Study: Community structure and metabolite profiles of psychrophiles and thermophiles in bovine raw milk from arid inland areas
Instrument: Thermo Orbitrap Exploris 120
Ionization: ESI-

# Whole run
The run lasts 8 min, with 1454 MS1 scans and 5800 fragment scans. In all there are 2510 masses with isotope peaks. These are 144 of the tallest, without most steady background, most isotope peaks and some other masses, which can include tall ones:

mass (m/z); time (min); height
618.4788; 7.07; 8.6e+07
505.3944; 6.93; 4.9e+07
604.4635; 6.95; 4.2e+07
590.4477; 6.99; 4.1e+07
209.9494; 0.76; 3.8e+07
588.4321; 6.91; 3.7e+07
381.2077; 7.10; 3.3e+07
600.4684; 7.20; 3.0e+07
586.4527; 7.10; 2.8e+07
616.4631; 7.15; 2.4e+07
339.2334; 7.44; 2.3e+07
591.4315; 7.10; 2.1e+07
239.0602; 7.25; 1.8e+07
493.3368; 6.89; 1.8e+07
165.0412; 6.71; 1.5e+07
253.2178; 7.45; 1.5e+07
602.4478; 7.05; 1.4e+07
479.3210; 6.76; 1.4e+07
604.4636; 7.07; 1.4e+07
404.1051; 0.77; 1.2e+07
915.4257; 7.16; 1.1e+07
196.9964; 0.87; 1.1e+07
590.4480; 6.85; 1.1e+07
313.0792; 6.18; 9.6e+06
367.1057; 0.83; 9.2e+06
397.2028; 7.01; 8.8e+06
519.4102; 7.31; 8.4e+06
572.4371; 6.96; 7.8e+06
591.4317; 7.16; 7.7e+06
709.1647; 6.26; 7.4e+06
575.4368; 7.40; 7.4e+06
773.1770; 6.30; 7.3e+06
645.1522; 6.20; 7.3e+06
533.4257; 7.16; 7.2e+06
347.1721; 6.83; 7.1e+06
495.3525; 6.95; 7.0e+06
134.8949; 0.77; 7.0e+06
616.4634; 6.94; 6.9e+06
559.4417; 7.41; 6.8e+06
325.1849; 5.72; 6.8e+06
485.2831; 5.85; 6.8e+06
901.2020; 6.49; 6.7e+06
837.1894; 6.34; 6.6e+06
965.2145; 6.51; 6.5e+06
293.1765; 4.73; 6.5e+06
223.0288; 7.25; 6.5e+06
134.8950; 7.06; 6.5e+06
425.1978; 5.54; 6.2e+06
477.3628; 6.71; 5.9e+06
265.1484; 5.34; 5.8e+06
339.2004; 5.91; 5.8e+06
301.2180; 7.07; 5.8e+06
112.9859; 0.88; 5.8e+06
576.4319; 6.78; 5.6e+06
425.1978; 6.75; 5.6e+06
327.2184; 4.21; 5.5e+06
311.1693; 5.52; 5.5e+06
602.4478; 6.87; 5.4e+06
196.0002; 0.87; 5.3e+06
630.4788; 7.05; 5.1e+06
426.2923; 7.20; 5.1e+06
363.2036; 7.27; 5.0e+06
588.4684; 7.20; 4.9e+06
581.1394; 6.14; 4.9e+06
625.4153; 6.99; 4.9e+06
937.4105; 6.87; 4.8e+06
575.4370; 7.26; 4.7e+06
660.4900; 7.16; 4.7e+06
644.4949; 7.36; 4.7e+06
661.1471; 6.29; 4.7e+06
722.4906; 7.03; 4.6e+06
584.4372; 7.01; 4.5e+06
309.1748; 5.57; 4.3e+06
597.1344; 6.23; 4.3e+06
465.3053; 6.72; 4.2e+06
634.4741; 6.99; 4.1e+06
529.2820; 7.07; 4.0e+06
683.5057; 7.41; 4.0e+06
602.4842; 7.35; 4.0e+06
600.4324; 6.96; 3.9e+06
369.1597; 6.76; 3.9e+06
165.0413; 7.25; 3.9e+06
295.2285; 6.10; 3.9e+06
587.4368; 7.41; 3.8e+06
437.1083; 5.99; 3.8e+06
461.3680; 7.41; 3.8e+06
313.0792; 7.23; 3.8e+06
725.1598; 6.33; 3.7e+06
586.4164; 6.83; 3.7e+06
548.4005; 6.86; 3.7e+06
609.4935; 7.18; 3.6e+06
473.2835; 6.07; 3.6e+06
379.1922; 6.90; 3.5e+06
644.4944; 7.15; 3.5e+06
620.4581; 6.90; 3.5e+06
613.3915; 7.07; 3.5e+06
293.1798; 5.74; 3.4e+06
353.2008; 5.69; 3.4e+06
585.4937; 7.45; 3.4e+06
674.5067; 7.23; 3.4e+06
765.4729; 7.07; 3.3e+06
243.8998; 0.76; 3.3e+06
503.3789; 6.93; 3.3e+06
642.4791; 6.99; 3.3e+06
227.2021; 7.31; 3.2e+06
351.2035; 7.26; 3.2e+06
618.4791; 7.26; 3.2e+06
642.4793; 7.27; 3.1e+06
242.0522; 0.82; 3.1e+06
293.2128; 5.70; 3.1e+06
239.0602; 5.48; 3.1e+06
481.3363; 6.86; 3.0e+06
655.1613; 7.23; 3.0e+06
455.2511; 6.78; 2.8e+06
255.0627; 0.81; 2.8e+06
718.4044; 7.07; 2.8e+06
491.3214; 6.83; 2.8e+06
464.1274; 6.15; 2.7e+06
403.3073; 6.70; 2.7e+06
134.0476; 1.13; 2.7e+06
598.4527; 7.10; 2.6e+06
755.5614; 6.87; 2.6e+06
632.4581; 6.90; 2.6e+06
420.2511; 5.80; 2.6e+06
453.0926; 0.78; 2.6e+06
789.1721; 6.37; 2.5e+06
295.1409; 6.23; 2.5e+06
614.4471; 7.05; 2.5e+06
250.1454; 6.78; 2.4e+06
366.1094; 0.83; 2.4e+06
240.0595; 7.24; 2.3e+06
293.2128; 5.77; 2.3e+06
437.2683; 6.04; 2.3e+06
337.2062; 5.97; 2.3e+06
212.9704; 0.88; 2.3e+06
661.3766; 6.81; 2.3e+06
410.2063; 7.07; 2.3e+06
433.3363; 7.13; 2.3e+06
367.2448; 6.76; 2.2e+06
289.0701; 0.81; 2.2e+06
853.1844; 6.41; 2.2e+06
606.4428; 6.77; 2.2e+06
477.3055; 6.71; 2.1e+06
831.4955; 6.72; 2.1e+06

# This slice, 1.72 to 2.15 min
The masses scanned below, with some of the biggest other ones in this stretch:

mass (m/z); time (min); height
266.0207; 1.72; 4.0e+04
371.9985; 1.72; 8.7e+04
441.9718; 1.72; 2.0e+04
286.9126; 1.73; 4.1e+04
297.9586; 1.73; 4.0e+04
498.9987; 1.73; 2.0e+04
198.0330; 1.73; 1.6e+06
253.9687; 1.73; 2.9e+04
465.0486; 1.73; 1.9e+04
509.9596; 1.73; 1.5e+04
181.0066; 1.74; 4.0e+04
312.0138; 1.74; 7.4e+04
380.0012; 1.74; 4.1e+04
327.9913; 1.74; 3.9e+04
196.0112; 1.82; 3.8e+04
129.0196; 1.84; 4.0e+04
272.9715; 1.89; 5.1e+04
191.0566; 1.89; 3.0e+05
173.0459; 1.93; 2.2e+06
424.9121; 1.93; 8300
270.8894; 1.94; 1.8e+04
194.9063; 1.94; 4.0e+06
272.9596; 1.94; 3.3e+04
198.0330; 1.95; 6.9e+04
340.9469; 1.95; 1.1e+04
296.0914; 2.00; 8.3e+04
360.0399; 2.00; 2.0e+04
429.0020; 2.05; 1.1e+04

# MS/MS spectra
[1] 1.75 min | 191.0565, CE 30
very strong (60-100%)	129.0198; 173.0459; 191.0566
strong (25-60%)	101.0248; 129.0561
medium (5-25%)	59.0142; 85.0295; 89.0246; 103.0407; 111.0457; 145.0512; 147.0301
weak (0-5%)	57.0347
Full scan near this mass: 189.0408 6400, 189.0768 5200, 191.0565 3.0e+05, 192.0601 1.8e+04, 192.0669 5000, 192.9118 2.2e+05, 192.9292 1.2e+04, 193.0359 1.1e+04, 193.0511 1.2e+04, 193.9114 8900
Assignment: The ion is C7H11O6-. Confidence 1.00.
Annotated peaks:
191.0566: C7H11O6- precursor
173.0459: C7H9O5- loss of H2O
147.0301: C5H7O5- loss of C2H4O
145.0512: C6H9O4- loss of CH2O2
129.0561: C6H9O3- loss of CH2O3
129.0198: C5H5O4- loss of C2H6O2
111.0457: C6H7O2- loss of CH4O4
103.0407: C4H7O3- loss of C3H4O3
101.0248: C4H5O3- loss of C3H6O3
89.0246: C3H5O3-
85.0295: C4H5O2-
59.0142: C2H3O2-
57.0347: C3H5O-

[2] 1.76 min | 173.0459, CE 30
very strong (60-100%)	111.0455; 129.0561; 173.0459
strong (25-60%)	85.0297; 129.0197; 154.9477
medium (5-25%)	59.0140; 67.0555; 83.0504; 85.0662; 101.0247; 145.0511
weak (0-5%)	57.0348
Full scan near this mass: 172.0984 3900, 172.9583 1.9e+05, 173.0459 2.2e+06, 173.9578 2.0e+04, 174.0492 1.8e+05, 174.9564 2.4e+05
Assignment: The ion is C7H9O5-. Confidence 1.00.
Annotated peaks:
173.0459: C7H9O5- precursor
145.0511: C6H9O4- loss of CO
129.0561: C6H9O3- loss of CO2
129.0197: C5H5O4- loss of C2H4O
111.0455: C6H7O2- loss of CH2O3
101.0247: C4H5O3- loss of C3H4O2
85.0662: C5H9O- loss of C2O4
85.0297: C4H5O2- loss of C3H4O3
83.0504: C5H7O- loss of C2H2O4
67.0555: C5H7-
59.0140: C2H3O2-
57.0348: C3H5O-

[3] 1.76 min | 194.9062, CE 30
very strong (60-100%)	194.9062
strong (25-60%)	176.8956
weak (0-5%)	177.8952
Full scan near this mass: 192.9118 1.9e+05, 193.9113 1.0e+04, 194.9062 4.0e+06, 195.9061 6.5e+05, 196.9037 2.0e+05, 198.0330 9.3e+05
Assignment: Reads as inorganic or metal-containing ion. Confidence 0.80.

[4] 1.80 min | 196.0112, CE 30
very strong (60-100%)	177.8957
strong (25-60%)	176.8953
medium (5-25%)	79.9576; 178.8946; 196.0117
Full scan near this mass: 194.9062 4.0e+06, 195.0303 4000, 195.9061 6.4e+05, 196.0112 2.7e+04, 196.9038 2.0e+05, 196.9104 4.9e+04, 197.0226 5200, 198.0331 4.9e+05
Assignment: Reads as inorganic or metal-containing ion. Confidence 0.65. The spectrum may be mixed.

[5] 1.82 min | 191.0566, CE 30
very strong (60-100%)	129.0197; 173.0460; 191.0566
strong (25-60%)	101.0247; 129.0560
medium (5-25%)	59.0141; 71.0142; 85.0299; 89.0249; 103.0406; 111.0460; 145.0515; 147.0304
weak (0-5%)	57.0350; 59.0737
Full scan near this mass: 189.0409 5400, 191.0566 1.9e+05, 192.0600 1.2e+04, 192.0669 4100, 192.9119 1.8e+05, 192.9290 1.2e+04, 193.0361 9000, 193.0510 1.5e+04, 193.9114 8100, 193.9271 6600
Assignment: The ion is C7H11O6-. Confidence 1.00.
Annotated peaks:
191.0566: C7H11O6- precursor
173.0460: C7H9O5- loss of H2O
147.0304: C5H7O5- loss of C2H4O
145.0515: C6H9O4- loss of CH2O2
129.0560: C6H9O3- loss of CH2O3
129.0197: C5H5O4- loss of C2H6O2
111.0460: C6H7O2- loss of CH4O4
103.0406: C4H7O3- loss of C3H4O3
101.0247: C4H5O3- loss of C3H6O3
89.0249: C3H5O3-
85.0299: C4H5O2-
71.0142: C3H3O2-
59.0141: C2H3O2-
57.0350: C3H5O-

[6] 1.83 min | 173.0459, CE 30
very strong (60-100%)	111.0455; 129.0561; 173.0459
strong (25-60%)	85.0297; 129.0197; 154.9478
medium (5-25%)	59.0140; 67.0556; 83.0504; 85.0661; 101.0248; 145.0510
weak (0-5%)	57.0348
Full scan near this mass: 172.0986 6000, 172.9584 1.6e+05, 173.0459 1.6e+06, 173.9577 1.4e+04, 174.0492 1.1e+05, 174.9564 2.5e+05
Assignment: Likely formula C7H10O5 ([M-H]-, ion C7H9O5-). Confidence 0.99.
Candidates for C7H10O5 [M-H]-, with the chance of each:
2-Oxoheptanedioic acid, O=C(O)CCCCC(=O)C(=O)O, p=0.30
C=C(C(=O)O)C(O)CCC(=O)O (in silico), p=0.05
2-(2-oxoethyl)pentanedioic acid, O=CCC(CCC(=O)O)C(=O)O, p=0.04
O=C(O)CCC1OC(=O)CC1O (in silico), p=0.03
none of these, p=0.58
Annotated peaks:
173.0459: C7H9O5- precursor
145.0510: C6H9O4- loss of CO
129.0561: C6H9O3- loss of CO2
129.0197: C5H5O4- loss of C2H4O
111.0455: C6H7O2- loss of CH2O3
101.0248: C4H5O3- loss of C3H4O2
85.0661: C5H9O- loss of C2O4
85.0297: C4H5O2- loss of C3H4O3
83.0504: C5H7O- loss of C2H2O4
67.0556: C5H7-
59.0140: C2H3O2-
57.0348: C3H5O-

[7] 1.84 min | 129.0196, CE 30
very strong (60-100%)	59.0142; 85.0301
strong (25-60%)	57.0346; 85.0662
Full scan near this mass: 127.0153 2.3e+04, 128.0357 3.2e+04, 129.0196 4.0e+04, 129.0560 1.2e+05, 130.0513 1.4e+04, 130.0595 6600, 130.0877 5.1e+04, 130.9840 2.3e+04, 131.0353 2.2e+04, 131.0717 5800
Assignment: Likely formula C5H6O4 ([M-H]-, ion C5H5O4-). Confidence 0.98.
Candidates for C5H6O4 [M-H]-, with the chance of each:
Itaconic acid, C=C(CC(=O)O)C(=O)O, p=0.19
Acetylpyruvic acid, CC(=O)CC(=O)C(=O)O, p=0.09
3-hydroxy-3-methyloxolane-2,5-dione, CC1(O)CC(=O)OC1=O, p=0.04
O=C1CCC(C(=O)O)O1, p=0.04
none of these, p=0.64
Annotated peaks:
85.0301: C4H5O2- loss of CO2
59.0142: C2H3O2- loss of C3H2O2
57.0346: C3H5O- loss of C2O3

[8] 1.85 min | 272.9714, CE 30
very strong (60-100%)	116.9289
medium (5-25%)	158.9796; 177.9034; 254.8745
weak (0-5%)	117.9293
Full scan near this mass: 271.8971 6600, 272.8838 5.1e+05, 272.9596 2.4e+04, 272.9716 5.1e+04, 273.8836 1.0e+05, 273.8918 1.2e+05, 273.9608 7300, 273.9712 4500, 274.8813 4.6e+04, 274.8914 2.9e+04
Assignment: Reads as inorganic or metal-containing ion. Confidence 0.80. The spectrum may be mixed.

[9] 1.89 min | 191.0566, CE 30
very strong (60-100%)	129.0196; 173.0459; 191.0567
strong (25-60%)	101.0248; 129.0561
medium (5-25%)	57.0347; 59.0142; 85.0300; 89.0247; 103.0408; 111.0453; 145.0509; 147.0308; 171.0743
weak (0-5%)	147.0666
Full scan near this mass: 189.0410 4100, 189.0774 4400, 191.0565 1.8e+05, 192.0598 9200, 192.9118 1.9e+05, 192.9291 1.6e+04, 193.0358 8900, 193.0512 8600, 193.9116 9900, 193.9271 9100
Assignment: The ion is C7H11O6-. Confidence 1.00.
Annotated peaks:
191.0567: C7H11O6- precursor
173.0459: C7H9O5- loss of H2O
147.0666: C6H11O4- loss of CO2
147.0308: C5H7O5- loss of C2H4O
145.0509: C6H9O4- loss of CH2O2
129.0561: C6H9O3- loss of CH2O3
129.0196: C5H5O4- loss of C2H6O2
111.0453: C6H7O2- loss of CH4O4
103.0408: C4H7O3- loss of C3H4O3
101.0248: C4H5O3- loss of C3H6O3
89.0247: C3H5O3-
85.0300: C4H5O2-
59.0142: C2H3O2-
57.0347: C3H5O-

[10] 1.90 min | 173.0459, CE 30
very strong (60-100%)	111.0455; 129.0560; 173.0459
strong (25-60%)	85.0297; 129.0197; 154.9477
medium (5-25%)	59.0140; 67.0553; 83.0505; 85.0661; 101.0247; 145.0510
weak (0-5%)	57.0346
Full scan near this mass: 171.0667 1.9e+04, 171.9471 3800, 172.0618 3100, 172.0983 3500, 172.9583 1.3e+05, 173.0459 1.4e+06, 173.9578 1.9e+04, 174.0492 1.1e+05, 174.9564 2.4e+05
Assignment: Likely formula C7H10O5 ([M-H]-, ion C7H9O5-). Confidence 0.99.
Candidates for C7H10O5 [M-H]-, with the chance of each:
2-Oxoheptanedioic acid, O=C(O)CCCCC(=O)C(=O)O, p=0.30
C=C(C(=O)O)C(O)CCC(=O)O (in silico), p=0.05
2-(2-oxoethyl)pentanedioic acid, O=CCC(CCC(=O)O)C(=O)O, p=0.04
O=C(O)CCC1OC(=O)CC1O (in silico), p=0.03
none of these, p=0.58
Annotated peaks:
173.0459: C7H9O5- precursor
145.0510: C6H9O4- loss of CO
129.0560: C6H9O3- loss of CO2
129.0197: C5H5O4- loss of C2H4O
111.0455: C6H7O2- loss of CH2O3
101.0247: C4H5O3- loss of C3H4O2
85.0661: C5H9O- loss of C2O4
85.0297: C4H5O2- loss of C3H4O3
83.0505: C5H7O- loss of C2H2O4
67.0553: C5H7-
59.0140: C2H3O2-
57.0346: C3H5O-

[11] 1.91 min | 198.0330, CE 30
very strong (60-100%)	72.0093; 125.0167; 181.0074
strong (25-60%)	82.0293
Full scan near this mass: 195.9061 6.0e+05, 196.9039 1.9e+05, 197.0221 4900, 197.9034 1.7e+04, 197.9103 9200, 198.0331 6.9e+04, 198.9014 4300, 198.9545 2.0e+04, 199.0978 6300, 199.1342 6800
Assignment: The ion is C9H9ClNO2-. Confidence 1.00. Class: Carboxylic acids and derivatives.
Annotated peaks:
181.0074: C9H6ClO2- loss of NH3
125.0167: C7H6Cl- loss of C2H3NO2
82.0293: C4H4NO-
72.0093: C2H2NO2-

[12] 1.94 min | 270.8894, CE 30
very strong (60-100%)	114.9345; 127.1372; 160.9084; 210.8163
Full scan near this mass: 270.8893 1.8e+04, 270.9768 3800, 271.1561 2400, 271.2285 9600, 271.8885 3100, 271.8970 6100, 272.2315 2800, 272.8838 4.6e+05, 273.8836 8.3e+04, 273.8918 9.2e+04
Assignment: Reads as inorganic or metal-containing ion. Confidence 0.65.

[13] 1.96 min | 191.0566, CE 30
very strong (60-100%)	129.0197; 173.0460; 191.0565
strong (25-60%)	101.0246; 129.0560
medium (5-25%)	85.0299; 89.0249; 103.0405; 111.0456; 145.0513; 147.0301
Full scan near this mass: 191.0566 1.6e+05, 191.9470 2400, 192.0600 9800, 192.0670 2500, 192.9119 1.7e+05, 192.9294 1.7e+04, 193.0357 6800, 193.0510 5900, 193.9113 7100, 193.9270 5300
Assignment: The ion is C7H11O6-. Confidence 1.00.
Annotated peaks:
191.0565: C7H11O6- precursor
173.0460: C7H9O5- loss of H2O
147.0301: C5H7O5- loss of C2H4O
145.0513: C6H9O4- loss of CH2O2
129.0560: C6H9O3- loss of CH2O3
129.0197: C5H5O4- loss of C2H6O2
111.0456: C6H7O2- loss of CH4O4
103.0405: C4H7O3- loss of C3H4O3
101.0246: C4H5O3- loss of C3H6O3
89.0249: C3H5O3-
85.0299: C4H5O2-

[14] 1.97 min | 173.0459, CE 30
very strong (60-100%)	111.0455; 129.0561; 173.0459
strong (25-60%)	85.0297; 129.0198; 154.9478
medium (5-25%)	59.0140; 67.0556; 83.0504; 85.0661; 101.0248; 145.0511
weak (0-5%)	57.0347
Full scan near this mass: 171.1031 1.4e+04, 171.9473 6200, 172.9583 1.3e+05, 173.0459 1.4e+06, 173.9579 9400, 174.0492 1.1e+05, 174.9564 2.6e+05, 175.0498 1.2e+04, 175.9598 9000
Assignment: Likely formula C7H10O5 ([M-H]-, ion C7H9O5-). Confidence 0.99.
Candidates for C7H10O5 [M-H]-, with the chance of each:
2-Oxoheptanedioic acid, O=C(O)CCCCC(=O)C(=O)O, p=0.30
C=C(C(=O)O)C(O)CCC(=O)O (in silico), p=0.05
2-(2-oxoethyl)pentanedioic acid, O=CCC(CCC(=O)O)C(=O)O, p=0.04
O=C(O)CCC1OC(=O)CC1O (in silico), p=0.03
none of these, p=0.58
Annotated peaks:
173.0459: C7H9O5- precursor
145.0511: C6H9O4- loss of CO
129.0561: C6H9O3- loss of CO2
129.0198: C5H5O4- loss of C2H4O
111.0455: C6H7O2- loss of CH2O3
101.0248: C4H5O3- loss of C3H4O2
85.0661: C5H9O- loss of C2O4
85.0297: C4H5O2- loss of C3H4O3
83.0504: C5H7O- loss of C2H2O4
67.0556: C5H7-
59.0140: C2H3O2-
57.0347: C3H5O-

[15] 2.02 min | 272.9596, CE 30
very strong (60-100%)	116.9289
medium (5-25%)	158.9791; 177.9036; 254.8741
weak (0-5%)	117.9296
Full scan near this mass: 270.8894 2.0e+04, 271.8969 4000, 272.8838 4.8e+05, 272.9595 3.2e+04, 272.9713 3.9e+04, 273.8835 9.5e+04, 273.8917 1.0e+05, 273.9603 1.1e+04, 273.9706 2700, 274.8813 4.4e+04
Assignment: Reads as inorganic or metal-containing ion. Confidence 0.80. The spectrum may be mixed.

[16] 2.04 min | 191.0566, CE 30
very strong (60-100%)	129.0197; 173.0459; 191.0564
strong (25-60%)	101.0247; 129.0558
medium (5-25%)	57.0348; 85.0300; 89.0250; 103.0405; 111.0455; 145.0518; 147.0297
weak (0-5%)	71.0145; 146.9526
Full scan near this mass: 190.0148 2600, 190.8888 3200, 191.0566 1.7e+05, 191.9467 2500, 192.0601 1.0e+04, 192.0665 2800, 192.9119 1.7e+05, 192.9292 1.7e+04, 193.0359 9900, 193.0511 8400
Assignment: The ion is C7H11O6-. Confidence 1.00.
Annotated peaks:
191.0564: C7H11O6- precursor
173.0459: C7H9O5- loss of H2O
147.0297: C5H7O5- loss of C2H4O
145.0518: C6H9O4- loss of CH2O2
129.0558: C6H9O3- loss of CH2O3
129.0197: C5H5O4- loss of C2H6O2
111.0455: C6H7O2- loss of CH4O4
103.0405: C4H7O3- loss of C3H4O3
101.0247: C4H5O3- loss of C3H6O3
89.0250: C3H5O3-
85.0300: C4H5O2-
71.0145: C3H3O2-
57.0348: C3H5O-

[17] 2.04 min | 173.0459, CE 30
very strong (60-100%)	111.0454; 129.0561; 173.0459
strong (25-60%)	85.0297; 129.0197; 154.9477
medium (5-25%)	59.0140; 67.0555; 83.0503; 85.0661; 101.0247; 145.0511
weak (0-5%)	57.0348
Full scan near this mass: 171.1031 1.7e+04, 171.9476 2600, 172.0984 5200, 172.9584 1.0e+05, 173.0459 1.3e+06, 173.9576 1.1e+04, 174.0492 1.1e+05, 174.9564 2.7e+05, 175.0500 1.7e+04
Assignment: Likely formula C7H10O5 ([M-H]-, ion C7H9O5-). Confidence 0.99.
Candidates for C7H10O5 [M-H]-, with the chance of each:
2-Oxoheptanedioic acid, O=C(O)CCCCC(=O)C(=O)O, p=0.30
C=C(C(=O)O)C(O)CCC(=O)O (in silico), p=0.05
2-(2-oxoethyl)pentanedioic acid, O=CCC(CCC(=O)O)C(=O)O, p=0.04
O=C(O)CCC1OC(=O)CC1O (in silico), p=0.03
none of these, p=0.58
Annotated peaks:
173.0459: C7H9O5- precursor
145.0511: C6H9O4- loss of CO
129.0561: C6H9O3- loss of CO2
129.0197: C5H5O4- loss of C2H4O
111.0454: C6H7O2- loss of CH2O3
101.0247: C4H5O3- loss of C3H4O2
85.0661: C5H9O- loss of C2O4
85.0297: C4H5O2- loss of C3H4O3
83.0503: C5H7O- loss of C2H2O4
67.0555: C5H7-
59.0140: C2H3O2-
57.0348: C3H5O-

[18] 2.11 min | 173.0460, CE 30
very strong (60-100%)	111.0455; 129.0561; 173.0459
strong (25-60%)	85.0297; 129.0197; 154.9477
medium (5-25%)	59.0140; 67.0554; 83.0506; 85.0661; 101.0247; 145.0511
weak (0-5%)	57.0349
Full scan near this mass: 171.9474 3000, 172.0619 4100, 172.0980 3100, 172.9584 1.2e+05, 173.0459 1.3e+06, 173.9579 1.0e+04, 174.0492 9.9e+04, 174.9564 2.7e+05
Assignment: The ion is C7H9O5-. Confidence 1.00.
Annotated peaks:
173.0459: C7H9O5- precursor
145.0511: C6H9O4- loss of CO
129.0561: C6H9O3- loss of CO2
129.0197: C5H5O4- loss of C2H4O
111.0455: C6H7O2- loss of CH2O3
101.0247: C4H5O3- loss of C3H4O2
85.0661: C5H9O- loss of C2O4
85.0297: C4H5O2- loss of C3H4O3
83.0506: C5H7O- loss of C2H2O4
67.0554: C5H7-
59.0140: C2H3O2-
57.0349: C3H5O-

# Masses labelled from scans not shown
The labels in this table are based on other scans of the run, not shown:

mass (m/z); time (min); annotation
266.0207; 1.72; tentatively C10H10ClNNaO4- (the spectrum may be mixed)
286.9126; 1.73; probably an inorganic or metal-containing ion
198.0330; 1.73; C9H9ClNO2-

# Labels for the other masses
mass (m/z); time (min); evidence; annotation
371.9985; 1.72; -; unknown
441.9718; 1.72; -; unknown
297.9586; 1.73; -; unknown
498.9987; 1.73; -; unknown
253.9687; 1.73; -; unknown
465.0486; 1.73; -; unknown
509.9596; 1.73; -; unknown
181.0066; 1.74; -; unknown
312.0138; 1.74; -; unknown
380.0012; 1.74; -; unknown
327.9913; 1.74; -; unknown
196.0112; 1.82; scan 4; probably an inorganic or metal-containing ion
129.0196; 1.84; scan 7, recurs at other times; probably C5H6O4 [M-H]- (perhaps background, or a peak's tail)
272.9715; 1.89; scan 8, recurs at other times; probably an inorganic or metal-containing ion (perhaps background, or a peak's tail)
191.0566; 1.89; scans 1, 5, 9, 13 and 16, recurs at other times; C7H11O6- (perhaps background, or a peak's tail)
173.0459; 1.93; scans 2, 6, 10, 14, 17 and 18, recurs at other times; probably C7H10O5 [M-H]- (perhaps background, or a peak's tail)
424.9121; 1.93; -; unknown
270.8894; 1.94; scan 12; probably an inorganic or metal-containing ion
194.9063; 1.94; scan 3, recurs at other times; probably an inorganic or metal-containing ion (perhaps background, or a peak's tail)
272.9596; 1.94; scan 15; probably an inorganic or metal-containing ion
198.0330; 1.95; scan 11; C9H9ClNO2-
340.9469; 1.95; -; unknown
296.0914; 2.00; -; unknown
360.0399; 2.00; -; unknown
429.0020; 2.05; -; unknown